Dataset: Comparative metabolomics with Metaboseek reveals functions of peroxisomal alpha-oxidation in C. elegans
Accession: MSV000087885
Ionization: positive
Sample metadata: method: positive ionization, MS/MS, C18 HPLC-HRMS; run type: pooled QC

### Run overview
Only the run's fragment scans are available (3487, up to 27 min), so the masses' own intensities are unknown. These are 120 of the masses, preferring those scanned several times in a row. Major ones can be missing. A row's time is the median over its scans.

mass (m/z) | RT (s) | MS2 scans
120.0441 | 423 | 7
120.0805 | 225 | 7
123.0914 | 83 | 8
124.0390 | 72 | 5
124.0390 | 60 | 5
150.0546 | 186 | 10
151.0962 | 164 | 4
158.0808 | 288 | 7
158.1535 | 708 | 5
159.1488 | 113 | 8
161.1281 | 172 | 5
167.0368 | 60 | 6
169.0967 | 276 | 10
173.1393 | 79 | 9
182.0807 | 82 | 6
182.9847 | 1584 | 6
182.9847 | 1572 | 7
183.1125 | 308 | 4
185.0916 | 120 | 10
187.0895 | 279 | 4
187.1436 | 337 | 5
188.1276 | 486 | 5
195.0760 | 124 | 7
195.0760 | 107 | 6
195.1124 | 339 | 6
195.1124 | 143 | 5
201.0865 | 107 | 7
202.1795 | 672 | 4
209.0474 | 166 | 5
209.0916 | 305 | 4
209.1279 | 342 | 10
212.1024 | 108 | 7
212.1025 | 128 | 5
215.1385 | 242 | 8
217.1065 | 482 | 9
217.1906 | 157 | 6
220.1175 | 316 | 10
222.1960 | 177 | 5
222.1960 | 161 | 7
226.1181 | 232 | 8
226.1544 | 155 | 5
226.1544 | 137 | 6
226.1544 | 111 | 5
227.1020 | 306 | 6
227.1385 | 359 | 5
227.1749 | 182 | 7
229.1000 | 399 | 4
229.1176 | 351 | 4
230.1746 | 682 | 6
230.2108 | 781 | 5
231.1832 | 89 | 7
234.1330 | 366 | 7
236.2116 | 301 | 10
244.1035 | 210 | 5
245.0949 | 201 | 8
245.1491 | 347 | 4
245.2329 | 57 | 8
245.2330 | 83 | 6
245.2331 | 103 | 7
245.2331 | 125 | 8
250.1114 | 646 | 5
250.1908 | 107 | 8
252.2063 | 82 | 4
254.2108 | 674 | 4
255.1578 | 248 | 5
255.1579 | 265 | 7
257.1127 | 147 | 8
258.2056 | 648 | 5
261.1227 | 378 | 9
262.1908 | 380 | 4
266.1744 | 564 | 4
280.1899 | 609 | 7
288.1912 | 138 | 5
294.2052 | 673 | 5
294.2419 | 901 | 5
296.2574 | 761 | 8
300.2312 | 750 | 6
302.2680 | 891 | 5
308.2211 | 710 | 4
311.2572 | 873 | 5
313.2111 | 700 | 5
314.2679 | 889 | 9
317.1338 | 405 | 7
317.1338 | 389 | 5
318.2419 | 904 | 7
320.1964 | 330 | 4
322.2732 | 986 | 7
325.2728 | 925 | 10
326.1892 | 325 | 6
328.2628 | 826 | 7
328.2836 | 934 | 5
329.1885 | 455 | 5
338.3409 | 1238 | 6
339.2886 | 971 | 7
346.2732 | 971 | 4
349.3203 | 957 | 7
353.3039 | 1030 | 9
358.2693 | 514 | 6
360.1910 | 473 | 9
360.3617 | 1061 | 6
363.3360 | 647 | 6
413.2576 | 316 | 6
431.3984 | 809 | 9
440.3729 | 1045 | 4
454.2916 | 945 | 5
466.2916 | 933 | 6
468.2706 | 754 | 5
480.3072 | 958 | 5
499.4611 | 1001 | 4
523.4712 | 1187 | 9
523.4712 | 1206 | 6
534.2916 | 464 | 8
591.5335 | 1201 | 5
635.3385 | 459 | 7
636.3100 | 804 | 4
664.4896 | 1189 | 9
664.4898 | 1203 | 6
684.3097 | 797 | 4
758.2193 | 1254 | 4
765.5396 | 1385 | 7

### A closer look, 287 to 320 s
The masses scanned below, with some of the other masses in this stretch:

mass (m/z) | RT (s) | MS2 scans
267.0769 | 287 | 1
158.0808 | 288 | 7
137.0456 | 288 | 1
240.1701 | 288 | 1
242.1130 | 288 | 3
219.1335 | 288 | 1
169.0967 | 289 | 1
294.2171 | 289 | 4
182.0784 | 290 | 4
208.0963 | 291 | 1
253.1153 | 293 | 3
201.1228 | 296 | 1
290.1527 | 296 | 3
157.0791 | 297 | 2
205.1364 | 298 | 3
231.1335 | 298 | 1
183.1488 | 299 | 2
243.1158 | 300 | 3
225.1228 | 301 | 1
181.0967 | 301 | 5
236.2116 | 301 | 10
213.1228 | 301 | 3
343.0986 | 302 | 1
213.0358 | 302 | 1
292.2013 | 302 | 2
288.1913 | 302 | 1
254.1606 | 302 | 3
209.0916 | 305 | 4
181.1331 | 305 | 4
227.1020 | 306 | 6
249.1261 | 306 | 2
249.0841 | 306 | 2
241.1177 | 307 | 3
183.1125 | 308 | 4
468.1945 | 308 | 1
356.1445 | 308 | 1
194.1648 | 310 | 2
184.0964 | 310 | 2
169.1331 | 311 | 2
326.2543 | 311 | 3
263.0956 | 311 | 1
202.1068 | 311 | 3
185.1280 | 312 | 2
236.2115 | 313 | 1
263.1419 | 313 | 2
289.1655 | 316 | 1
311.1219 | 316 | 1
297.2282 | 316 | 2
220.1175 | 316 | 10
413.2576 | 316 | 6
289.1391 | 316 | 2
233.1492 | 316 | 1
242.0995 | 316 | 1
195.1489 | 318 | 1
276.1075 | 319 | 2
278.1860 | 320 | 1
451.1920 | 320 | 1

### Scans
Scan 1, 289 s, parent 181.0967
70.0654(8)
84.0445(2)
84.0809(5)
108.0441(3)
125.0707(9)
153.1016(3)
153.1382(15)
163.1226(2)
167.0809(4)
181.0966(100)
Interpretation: The ion is C9H13N2O2+.
Peaks:
70.0654 C4H8N+
84.0445 C4H6NO+ loss of C5H7NO
84.0809 C5H10N+ loss of C4H3NO2
108.0441 C6H6NO+ loss of C3H7NO
125.0707 C6H9N2O+ loss of C3H4O
153.1016 C8H13N2O+ loss of CO
167.0809 C8H11N2O2+ loss of CH2
181.0966 C9H13N2O2+ (precursor)

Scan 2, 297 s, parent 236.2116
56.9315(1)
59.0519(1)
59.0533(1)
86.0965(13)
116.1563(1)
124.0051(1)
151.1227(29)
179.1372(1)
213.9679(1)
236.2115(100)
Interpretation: Ion C14H26N3+, likely [M+H]+ of C14H25N3; structure open.
Peaks:
86.0965 C5H12N+
151.1227 C9H15N2+ loss of C5H11N
236.2115 C14H26N3+ (precursor)

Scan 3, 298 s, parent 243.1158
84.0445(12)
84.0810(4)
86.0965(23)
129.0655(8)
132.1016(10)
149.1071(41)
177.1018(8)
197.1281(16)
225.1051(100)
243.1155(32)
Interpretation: Ion C11H19N2O2S+, likely [M+H]+ of C11H18N2O2S; structure open.
Peaks:
84.0445 C4H6NO+
84.0810 C5H10N+
86.0965 C5H12N+
129.0655 C5H9N2O2+
132.1016 C6H14NO2+
149.1071 C9H13N2+ loss of C2H6O2S
177.1018 C10H13N2O+
197.1281 C10H17N2O2+ loss of CH2S
225.1051 C11H17N2OS+ loss of H2O
243.1155 C11H19N2O2S+ (precursor)

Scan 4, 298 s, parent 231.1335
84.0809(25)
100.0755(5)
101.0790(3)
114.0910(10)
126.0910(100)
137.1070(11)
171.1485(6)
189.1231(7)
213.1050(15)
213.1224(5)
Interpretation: [M+H]+ of C10H18N2O4, probably N,N'-Diacetyl-lysine, CC(=O)NCCCCC(NC(C)=O)C(=O)O.
Possible structures for C10H18N2O4 [M+H]+ (probability):
N,N'-Diacetyl-lysine, CC(=O)NCCCCC(NC(C)=O)C(=O)O, p=0.75
not listed, p=0.25
Peaks:
84.0809 C5H10N+
100.0755 C5H10NO+ (piece *CCCNC(C)=O)
114.0910 C6H12NO+ (piece *CCCCNC(C)=O)
126.0910 C7H12NO+
137.1070 C8H13N2+ loss of C2H6O4
189.1231 C8H17N2O3+ loss of C2H2O
213.1224 C10H17N2O3+ loss of H2O

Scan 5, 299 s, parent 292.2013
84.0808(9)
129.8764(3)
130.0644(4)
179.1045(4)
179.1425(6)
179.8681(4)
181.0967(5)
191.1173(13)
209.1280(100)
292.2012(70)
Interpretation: Ion C16H26N3O2+, likely [M+H]+ of C16H25N3O2; structure open.
Peaks:
84.0808 C5H10N+
130.0644 C9H8N+
179.1425 C12H19O+
181.0967 C9H13N2O2+
191.1173 C11H15N2O+
209.1280 C11H17N2O2+ loss of C5H9N
292.2012 C16H26N3O2+ (precursor)

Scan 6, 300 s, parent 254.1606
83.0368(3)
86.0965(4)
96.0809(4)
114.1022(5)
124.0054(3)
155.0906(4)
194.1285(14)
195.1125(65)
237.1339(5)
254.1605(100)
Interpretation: Tentatively Verpacamide A, NC(N)=NCCCC1NC(=O)C2CCCN2C1=O or a related isomer (C11H19N5O2, [M+H]+). Likely class: Carboxylic acids and derivatives.
Peaks:
86.0965 C5H12N+
96.0809 C6H10N+
114.1022 C5H12N3+
194.1285 C10H16N3O+ loss of CH4N2O
195.1125 C10H15N2O2+ loss of CH5N3
237.1339 C11H17N4O2+ loss of NH3
254.1605 C11H20N5O2+ (precursor)

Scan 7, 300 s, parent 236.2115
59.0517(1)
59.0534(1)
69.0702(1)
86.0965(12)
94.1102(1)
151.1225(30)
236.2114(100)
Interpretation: The ion is C14H26N3+.
Peaks:
86.0965 C5H12N+
151.1225 C9H15N2+ loss of C5H11N
236.2114 C14H26N3+ (precursor)

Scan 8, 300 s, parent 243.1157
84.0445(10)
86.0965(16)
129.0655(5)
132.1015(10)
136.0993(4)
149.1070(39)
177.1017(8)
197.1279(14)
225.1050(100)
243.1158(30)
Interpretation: The ion is C11H19N2O2S+.
Peaks:
84.0445 C4H6NO+
86.0965 C5H12N+
129.0655 C5H9N2O2+
132.1015 C6H14NO2+
149.1070 C9H13N2+ loss of C2H6O2S
177.1017 C10H13N2O+
197.1279 C10H17N2O2+ loss of CH2S
225.1050 C11H17N2OS+ loss of H2O
243.1158 C11H19N2O2S+ (precursor)

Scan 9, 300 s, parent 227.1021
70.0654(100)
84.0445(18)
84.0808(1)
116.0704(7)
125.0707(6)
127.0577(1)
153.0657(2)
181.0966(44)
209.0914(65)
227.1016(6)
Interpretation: Tentatively Cyclo(Pro-Glu), O=C(O)CCC1NC(=O)C2CCCN2C1=O or a related isomer (C10H14N2O4, [M+H]+).
Peaks:
70.0654 C4H8N+
84.0445 C4H6NO+
116.0704 C5H10NO2+
125.0707 C6H9N2O+
181.0966 C9H13N2O2+ loss of CH2O2
209.0914 C10H13N2O3+ loss of H2O
227.1016 C10H15N2O4+ (precursor)

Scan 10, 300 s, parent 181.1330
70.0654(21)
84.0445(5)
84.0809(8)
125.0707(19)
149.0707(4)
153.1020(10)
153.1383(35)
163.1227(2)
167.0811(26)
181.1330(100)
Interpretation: The ion is C10H17N2O+.
Peaks:
70.0654 C4H8N+
84.0445 C4H6NO+ loss of C6H11N
84.0809 C5H10N+ loss of C5H7NO
125.0707 C6H9N2O+ loss of C4H8
153.1020 C8H13N2O+ loss of C2H4
153.1383 C9H17N2+ loss of CO
163.1227 C10H15N2+ loss of H2O
181.1330 C10H17N2O+ (precursor)

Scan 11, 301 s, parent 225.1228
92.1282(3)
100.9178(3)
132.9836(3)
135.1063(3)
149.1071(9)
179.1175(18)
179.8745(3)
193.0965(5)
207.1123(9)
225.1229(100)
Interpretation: Ion C11H17N2O3+, likely [M+H]+ of C11H16N2O3; structure open.
Possible structures for C11H16N2O3 [M+H]+ (probability):
2-(2-butyl-4-methyl-6-oxo-1H-pyrimidin-5-yl)acetic acid, CCCCc1nc(C)c(CC(=O)O)c(=O)[nH]1, p=0.16
not listed, p=0.84
Peaks:
149.1071 C9H13N2+ loss of C2H4O3
179.1175 C10H15N2O+ loss of CH2O2
193.0965 C10H13N2O2+ loss of CH4O
207.1123 C11H15N2O2+ loss of H2O
225.1229 C11H17N2O3+ (precursor)

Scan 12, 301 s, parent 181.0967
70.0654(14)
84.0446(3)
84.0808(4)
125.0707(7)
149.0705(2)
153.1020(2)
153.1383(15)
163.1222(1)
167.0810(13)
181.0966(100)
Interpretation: The ion is C9H13N2O2+. Possibly formed in the source.
Peaks:
70.0654 C4H8N+
84.0446 C4H6NO+ loss of C5H7NO
84.0808 C5H10N+ loss of C4H3NO2
125.0707 C6H9N2O+ loss of C3H4O
149.0705 C8H9N2O+ loss of CH4O
153.1020 C8H13N2O+ loss of CO
167.0810 C8H11N2O2+ loss of CH2
181.0966 C9H13N2O2+ (precursor)

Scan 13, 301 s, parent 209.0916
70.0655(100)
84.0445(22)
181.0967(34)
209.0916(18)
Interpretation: Comes out with scan 9, and together they fit one molecule, C10H14N2O4, as [M+H]+ there and [M+H-H2O]+ here. The ion is then C10H13N2O3+.
Possible structures (probability):
1,7-diazatricyclo[7.3.0.03,7]dodecane-2,6,8-trione, O=C1C2CCC(=O)N2C(=O)C2CCCN12 as [M+H]+, p=0.21
Cyclo(Pro-Glu), O=C(O)CCC1NC(=O)C2CCCN2C1=O as [M+H-H2O]+, p=0.10
PyroGlu-Pro, O=C1CCC(C(=O)N2CCCC2C(=O)O)N1 as [M+H-H2O]+, p=0.06
not listed, p=0.63
Peaks:
70.0655 C4H8N+
84.0445 C4H6NO+
181.0967 C9H13N2O2+ loss of CO
209.0916 C10H13N2O3+ (precursor)

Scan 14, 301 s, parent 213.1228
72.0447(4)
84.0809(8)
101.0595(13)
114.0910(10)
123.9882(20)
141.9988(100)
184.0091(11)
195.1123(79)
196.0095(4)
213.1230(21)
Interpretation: Comes out with scan 4, and together they fit one molecule, C10H18N2O4, as [M+H]+ there and [M+H-H2O]+ here. The ion is then C10H17N2O3+.

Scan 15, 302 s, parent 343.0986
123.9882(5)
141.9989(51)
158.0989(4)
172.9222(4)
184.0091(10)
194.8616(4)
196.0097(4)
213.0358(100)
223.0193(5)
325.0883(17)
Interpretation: Ion C11H23N2O6S2+, likely [M+H]+ of C11H22N2O6S2; structure open. Likely class: Carboxylic acids and derivatives.
Possible structures for C11H22N2O6S2 [M+H]+ (probability):
CC(C)(CO)C(O)C(=O)NCCC(=O)NCCS(=O)(O)=S (in silico), p=0.22
not listed, p=0.78
Peaks:
141.9989 C2H8NO2S2+
184.0091 C4H10NO3S2+
196.0097 C5H10NO3S2+
213.0358 C5H13N2O3S2+
223.0193 C6H11N2O3S2+
325.0883 C11H21N2O5S2+ loss of H2O

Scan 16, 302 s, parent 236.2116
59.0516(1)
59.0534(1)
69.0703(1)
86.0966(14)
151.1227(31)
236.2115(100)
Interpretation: The ion is C14H26N3+.
Peaks:
86.0966 C5H12N+
151.1227 C9H15N2+ loss of C5H11N
236.2115 C14H26N3+ (precursor)

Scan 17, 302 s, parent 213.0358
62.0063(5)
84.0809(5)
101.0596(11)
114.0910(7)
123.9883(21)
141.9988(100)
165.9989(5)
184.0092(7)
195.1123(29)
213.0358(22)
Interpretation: Ion C5H13N2O3S2+, likely [M+H]+ of C5H12N2O3S2; structure open.
Possible structures for C5H12N2O3S2 [M+H]+ (probability):
NCCC(=O)NCCS(=O)(O)=S (in silico), p=0.20
not listed, p=0.80
Peaks:
62.0063 CH4NS+
84.0809 C5H10N+
101.0596 C5H9O2+
123.9883 C2H6NOS2+ loss of C3H7NO2
141.9988 C2H8NO2S2+ loss of C3H5NO
165.9989 C4H8NO2S2+ loss of CH5NO
184.0092 C4H10NO3S2+ loss of CH3N
213.0358 C5H13N2O3S2+ (precursor)

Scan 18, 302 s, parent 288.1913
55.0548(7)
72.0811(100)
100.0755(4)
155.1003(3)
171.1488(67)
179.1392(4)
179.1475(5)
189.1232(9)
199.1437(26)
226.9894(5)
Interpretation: Ion C13H26N3O4+, likely [M+H]+ of C13H25N3O4; structure open.
Possible structures for C13H25N3O4 [M+H]+ (probability):
Val-Val-Ala, CC(NC(=O)C(NC(=O)C(N)C(C)C)C(C)C)C(=O)O, p=0.27
Val-Ala-Val, CC(NC(=O)C(N)C(C)C)C(=O)NC(C(=O)O)C(C)C, p=0.07
not listed, p=0.66
Peaks:
55.0548 C4H7+
72.0811 C4H10N+
100.0755 C5H10NO+
171.1488 C9H19N2O+
179.1392 C7H19N2O3+
189.1232 C8H17N2O3+ loss of C5H9NO
199.1437 C10H19N2O2+ loss of C3H7NO2

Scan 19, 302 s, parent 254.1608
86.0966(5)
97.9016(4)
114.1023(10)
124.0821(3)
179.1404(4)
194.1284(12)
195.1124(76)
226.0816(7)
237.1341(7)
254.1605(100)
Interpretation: Tentatively Verpacamide A, NC(N)=NCCCC1NC(=O)C2CCCN2C1=O or a related isomer (C11H19N5O2, [M+H]+).
Peaks:
86.0966 C5H12N+
114.1023 C5H12N3+
194.1284 C10H16N3O+ loss of CH4N2O
195.1124 C10H15N2O2+ loss of CH5N3
237.1341 C11H17N4O2+ loss of NH3
254.1605 C11H20N5O2+ (precursor)

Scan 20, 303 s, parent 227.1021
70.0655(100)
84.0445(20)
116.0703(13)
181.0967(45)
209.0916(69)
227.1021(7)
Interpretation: Tentatively Cyclo(Pro-Glu), O=C(O)CCC1NC(=O)C2CCCN2C1=O or a related isomer (C10H14N2O4, [M+H]+).
Peaks:
70.0655 C4H8N+
84.0445 C4H6NO+
116.0703 C5H10NO2+
181.0967 C9H13N2O2+ loss of CH2O2
209.0916 C10H13N2O3+ loss of H2O
227.1021 C10H15N2O4+ (precursor)

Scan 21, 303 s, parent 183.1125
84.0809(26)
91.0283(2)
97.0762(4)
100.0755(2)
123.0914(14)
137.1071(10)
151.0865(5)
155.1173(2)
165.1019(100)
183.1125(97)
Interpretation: Ion C9H15N2O2+, likely [M+H]+ of C9H14N2O2; structure open.
Peaks:
84.0809 C5H10N+ loss of C4H5NO2
123.0914 C7H11N2+ loss of C2H4O2
137.1071 C8H13N2+ loss of CH2O2
151.0865 C8H11N2O+ loss of CH4O
165.1019 C9H13N2O+ loss of H2O
183.1125 C9H15N2O2+ (precursor)

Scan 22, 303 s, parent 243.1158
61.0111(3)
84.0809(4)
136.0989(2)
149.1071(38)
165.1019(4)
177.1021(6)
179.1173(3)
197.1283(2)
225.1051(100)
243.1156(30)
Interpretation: Ion C11H19N2O2S+, likely [M+H]+ of C11H18N2O2S; structure open.
Peaks:
84.0809 C5H10N+
149.1071 C9H13N2+ loss of C2H6O2S
177.1021 C10H13N2O+
225.1051 C11H17N2OS+ loss of H2O
243.1156 C11H19N2O2S+ (precursor)

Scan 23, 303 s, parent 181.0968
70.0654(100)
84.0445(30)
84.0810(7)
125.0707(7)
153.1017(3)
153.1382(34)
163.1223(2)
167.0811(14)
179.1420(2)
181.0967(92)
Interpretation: The ion is C9H13N2O2+.
Peaks:
70.0654 C4H8N+
84.0445 C4H6NO+ loss of C5H7NO
84.0810 C5H10N+ loss of C4H3NO2
125.0707 C6H9N2O+ loss of C3H4O
167.0811 C8H11N2O2+ loss of CH2
181.0967 C9H13N2O2+ (precursor)

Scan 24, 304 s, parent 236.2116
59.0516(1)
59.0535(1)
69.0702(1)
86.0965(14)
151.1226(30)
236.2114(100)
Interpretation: The ion is C14H26N3+.
Peaks:
86.0965 C5H12N+
151.1226 C9H15N2+ loss of C5H11N
236.2114 C14H26N3+ (precursor)

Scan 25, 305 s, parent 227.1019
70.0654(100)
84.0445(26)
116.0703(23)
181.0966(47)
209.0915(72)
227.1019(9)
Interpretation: Tentatively Cyclo(Pro-Glu), O=C(O)CCC1NC(=O)C2CCCN2C1=O or a related isomer (C10H14N2O4, [M+H]+).
Peaks:
70.0654 C4H8N+
84.0445 C4H6NO+
116.0703 C5H10NO2+
181.0966 C9H13N2O2+ loss of CH2O2
209.0915 C10H13N2O3+ loss of H2O
227.1019 C10H15N2O4+ (precursor)

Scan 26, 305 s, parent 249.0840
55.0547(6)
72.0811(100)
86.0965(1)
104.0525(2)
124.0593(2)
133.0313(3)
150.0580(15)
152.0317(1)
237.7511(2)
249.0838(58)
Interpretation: Appears at about the same time as scan 9, and together they fit one molecule, C10H14N2O4, as [M+H]+ there and [M+Na]+ here. So this ion is probably C10H14N2NaO4+.
Peaks:
55.0547 C4H7+
72.0811 C4H10N+
249.0838 C10H14N2NaO4+ (precursor)

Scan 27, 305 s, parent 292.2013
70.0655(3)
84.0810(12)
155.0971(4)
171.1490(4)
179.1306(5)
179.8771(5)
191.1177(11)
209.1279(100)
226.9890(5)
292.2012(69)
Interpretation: Ion C16H26N3O2+, likely [M+H]+ of C16H25N3O2; structure open.
Peaks:
84.0810 C5H10N+
191.1177 C11H15N2O+
209.1279 C11H17N2O2+ loss of C5H9N
292.2012 C16H26N3O2+ (precursor)

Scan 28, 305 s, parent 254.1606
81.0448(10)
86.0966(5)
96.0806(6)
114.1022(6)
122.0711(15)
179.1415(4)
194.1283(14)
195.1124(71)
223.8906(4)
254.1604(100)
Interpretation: Tentative composition C11H20N5O2+.
Peaks:
81.0448 C4H5N2+
86.0966 C5H12N+
96.0806 C6H10N+
114.1022 C5H12N3+
122.0711 C6H8N3+
194.1283 C10H16N3O+ loss of CH4N2O
195.1124 C10H15N2O2+ loss of CH5N3
254.1604 C11H20N5O2+ (precursor)

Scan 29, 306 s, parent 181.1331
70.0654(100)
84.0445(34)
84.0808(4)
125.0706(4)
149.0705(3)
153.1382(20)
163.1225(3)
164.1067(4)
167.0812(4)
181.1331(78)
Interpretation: The ion is C10H17N2O+.
Peaks:
70.0654 C4H8N+
84.0445 C4H6NO+ loss of C6H11N
84.0808 C5H10N+ loss of C5H7NO
125.0706 C6H9N2O+ loss of C4H8
153.1382 C9H17N2+ loss of CO
164.1067 C10H14NO+ loss of NH3
181.1331 C10H17N2O+ (precursor)

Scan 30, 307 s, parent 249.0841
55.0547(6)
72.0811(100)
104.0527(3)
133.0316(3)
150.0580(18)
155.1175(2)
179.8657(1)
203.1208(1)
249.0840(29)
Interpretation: Comes out with scan 9, and the two masses fit one molecule, C10H14N2O4, as [M+H]+ there and [M+Na]+ here. Without that clue: Tentatively PyroGlu-Pro, O=C1CCC(C(=O)N2CCCC2C(=O)O)N1 or a related isomer (C10H14N2O4, [M+Na]+). Another ion of the same compound would help confirm this.
Peaks:
55.0547 C4H7+
72.0811 C4H10N+
249.0840 C10H14N2NaO4+ (precursor)

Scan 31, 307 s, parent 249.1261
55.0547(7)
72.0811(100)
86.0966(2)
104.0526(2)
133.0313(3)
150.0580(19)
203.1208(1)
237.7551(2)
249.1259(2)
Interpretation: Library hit: CSCCC(NC(=O)C(N)C(C)C)C(=O)O; C10H20N2O3S; [M+H]+.
Peaks:
55.0547 C4H7+
72.0811 C4H10N+ valine immonium
86.0966 C5H12N+
104.0526 C4H10NS+
133.0313 C5H9O2S+ (piece *C(CCSC)C(=O)O)
150.0580 C5H12NO2S+ (piece *NC(CCSC)C(=O)O)
203.1208 C9H19N2OS+ loss of CH2O2
249.1259 C10H21N2O3S+ (precursor)

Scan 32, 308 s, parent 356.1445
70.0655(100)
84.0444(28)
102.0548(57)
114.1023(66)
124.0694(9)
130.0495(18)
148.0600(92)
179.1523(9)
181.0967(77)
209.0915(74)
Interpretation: Ion C15H22N3O7+, likely [M+H]+ of C15H21N3O7; structure open. Likely class: Polypeptides.
Possible structures (probability):
O=C(O)CCC(NC(=O)C1CCCN1C(=O)C1CCC(=O)N1)C(=O)O as [M+H]+ (in silico), p=0.18
Glu-Pro-Glu, NC(CCC(=O)O)C(=O)N1CCCC1C(=O)NC(CCC(=O)O)C(=O)O as [M+H-H2O]+, p=0.04
not listed, p=0.78
Peaks:
70.0655 C4H8N+
84.0444 C4H6NO+
102.0548 C4H8NO2+
114.1023 C5H12N3+
130.0495 C5H8NO3+
148.0600 C5H10NO4+
181.0967 C9H13N2O2+
209.0915 C10H13N2O3+

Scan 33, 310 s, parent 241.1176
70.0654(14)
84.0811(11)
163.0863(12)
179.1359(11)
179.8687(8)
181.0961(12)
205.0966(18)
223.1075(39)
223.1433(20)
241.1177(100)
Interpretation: Tentative composition C11H17N2O4+.
Peaks:
70.0654 C4H8N+
84.0811 C5H10N+
163.0863 C9H11N2O+ loss of C2H6O3
181.0961 C9H13N2O2+ loss of C2H4O2
205.0966 C11H13N2O2+ loss of 2 H2O
223.1075 C11H15N2O3+ loss of H2O
241.1177 C11H17N2O4+ (precursor)

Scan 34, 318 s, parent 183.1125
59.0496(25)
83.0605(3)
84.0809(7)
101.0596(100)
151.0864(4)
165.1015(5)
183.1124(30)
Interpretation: The ion is C9H15N2O2+.
Peaks:
59.0496 C3H7O+
84.0809 C5H10N+ loss of C4H5NO2
101.0596 C5H9O2+ loss of C4H6N2
165.1015 C9H13N2O+ loss of H2O
183.1124 C9H15N2O2+ (precursor)

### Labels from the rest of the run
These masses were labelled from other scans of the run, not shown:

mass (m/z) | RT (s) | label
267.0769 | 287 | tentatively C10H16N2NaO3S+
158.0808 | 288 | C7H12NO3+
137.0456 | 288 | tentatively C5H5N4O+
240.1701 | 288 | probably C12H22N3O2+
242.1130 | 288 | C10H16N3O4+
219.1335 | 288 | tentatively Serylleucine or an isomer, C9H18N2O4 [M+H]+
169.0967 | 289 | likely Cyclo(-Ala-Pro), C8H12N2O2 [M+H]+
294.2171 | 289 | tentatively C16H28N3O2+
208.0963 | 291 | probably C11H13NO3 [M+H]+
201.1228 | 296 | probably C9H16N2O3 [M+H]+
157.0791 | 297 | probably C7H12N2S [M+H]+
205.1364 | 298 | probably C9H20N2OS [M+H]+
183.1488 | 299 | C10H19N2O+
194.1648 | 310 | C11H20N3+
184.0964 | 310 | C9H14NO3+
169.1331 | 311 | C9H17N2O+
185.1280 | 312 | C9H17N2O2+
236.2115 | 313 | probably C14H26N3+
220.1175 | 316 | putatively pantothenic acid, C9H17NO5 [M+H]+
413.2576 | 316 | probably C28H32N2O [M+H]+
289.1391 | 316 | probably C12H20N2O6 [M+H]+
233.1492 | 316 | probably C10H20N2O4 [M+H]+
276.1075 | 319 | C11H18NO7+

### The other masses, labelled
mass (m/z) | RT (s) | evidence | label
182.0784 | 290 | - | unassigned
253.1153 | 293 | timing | probably [M+Na]+ of the molecule that gives 231.1335 (likely N,N'-Diacetyl-lysine)
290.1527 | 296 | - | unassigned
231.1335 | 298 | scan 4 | likely N,N'-Diacetyl-lysine, C10H18N2O4 [M+H]+
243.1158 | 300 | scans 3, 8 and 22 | probably C11H18N2O2S [M+H]+
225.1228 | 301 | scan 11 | probably C11H16N2O3 [M+H]+
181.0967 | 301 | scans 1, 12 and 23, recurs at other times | C9H13N2O2+ (perhaps background, or a peak's tail)
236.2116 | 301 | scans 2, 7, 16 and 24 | probably C14H25N3 [M+H]+
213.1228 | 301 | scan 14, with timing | probably [M+H-H2O]+ of the molecule that gives 231.1335 (likely N,N'-Diacetyl-lysine)
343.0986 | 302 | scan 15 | probably C11H22N2O6S2 [M+H]+
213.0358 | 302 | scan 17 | probably C5H12N2O3S2 [M+H]+
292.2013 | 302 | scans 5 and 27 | probably C16H25N3O2 [M+H]+
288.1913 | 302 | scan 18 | probably C13H25N3O4 [M+H]+
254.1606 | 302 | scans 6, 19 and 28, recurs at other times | tentatively Verpacamide A or an isomer, C11H19N5O2 [M+H]+ (perhaps background, or a peak's tail)
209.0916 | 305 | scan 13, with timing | probably [M+H-H2O]+ of the molecule that gives 227.1020 (tentatively Cyclo(Pro-Glu) or an isomer)
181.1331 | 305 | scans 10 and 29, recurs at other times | C10H17N2O+ (perhaps background, or a peak's tail)
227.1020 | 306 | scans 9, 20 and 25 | tentatively Cyclo(Pro-Glu) or an isomer, C10H14N2O4 [M+H]+
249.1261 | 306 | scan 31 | putatively CSCCC(NC(=O)C(N)C(C)C)C(=O)O, C10H20N2O3S [M+H]+
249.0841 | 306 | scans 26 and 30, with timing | tentatively PyroGlu-Pro or an isomer, C10H14N2O4 [M+Na]+, though it may just be [M+Na]+ of the molecule that gives 227.1020 (tentatively Cyclo(Pro-Glu) or an isomer)
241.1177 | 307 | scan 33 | tentatively C11H17N2O4+
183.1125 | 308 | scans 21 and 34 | probably C9H14N2O2 [M+H]+
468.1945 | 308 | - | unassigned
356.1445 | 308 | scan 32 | probably C15H21N3O7 [M+H]+
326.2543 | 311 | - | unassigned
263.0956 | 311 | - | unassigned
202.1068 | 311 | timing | probably [M+H-H2O]+ of the molecule that gives 220.1175 (putatively pantothenic acid)
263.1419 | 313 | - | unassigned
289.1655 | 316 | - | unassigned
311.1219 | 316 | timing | probably [M+Na]+ of the molecule that gives 289.1391 (C12H20N2O6)
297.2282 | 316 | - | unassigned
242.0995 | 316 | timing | probably [M+Na]+ of the molecule that gives 220.1175 (putatively pantothenic acid)
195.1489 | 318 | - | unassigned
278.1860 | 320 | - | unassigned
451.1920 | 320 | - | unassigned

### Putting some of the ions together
- At 298 s, 3 masses probably come from one molecule, likely N,N'-Diacetyl-lysine (C10H18N2O4): 231.1335 [M+H]+, 253.1153 [M+Na]+ and 213.1228 [M+H-H2O]+.
- At 306 s, 2 masses probably come from one molecule, tentatively Cyclo(Pro-Glu) or an isomer (C10H14N2O4): 227.1020 [M+H]+ and 209.0916 [M+H-H2O]+.
- At 316 s, 3 masses probably come from one molecule, putatively pantothenic acid (C9H17NO5): 220.1175 [M+H]+, 242.0995 [M+Na]+ and 202.1068 [M+H-H2O]+.
- At 316 s, 2 masses probably come from one molecule, C12H20N2O6: 289.1391 [M+H]+ and 311.1219 [M+Na]+.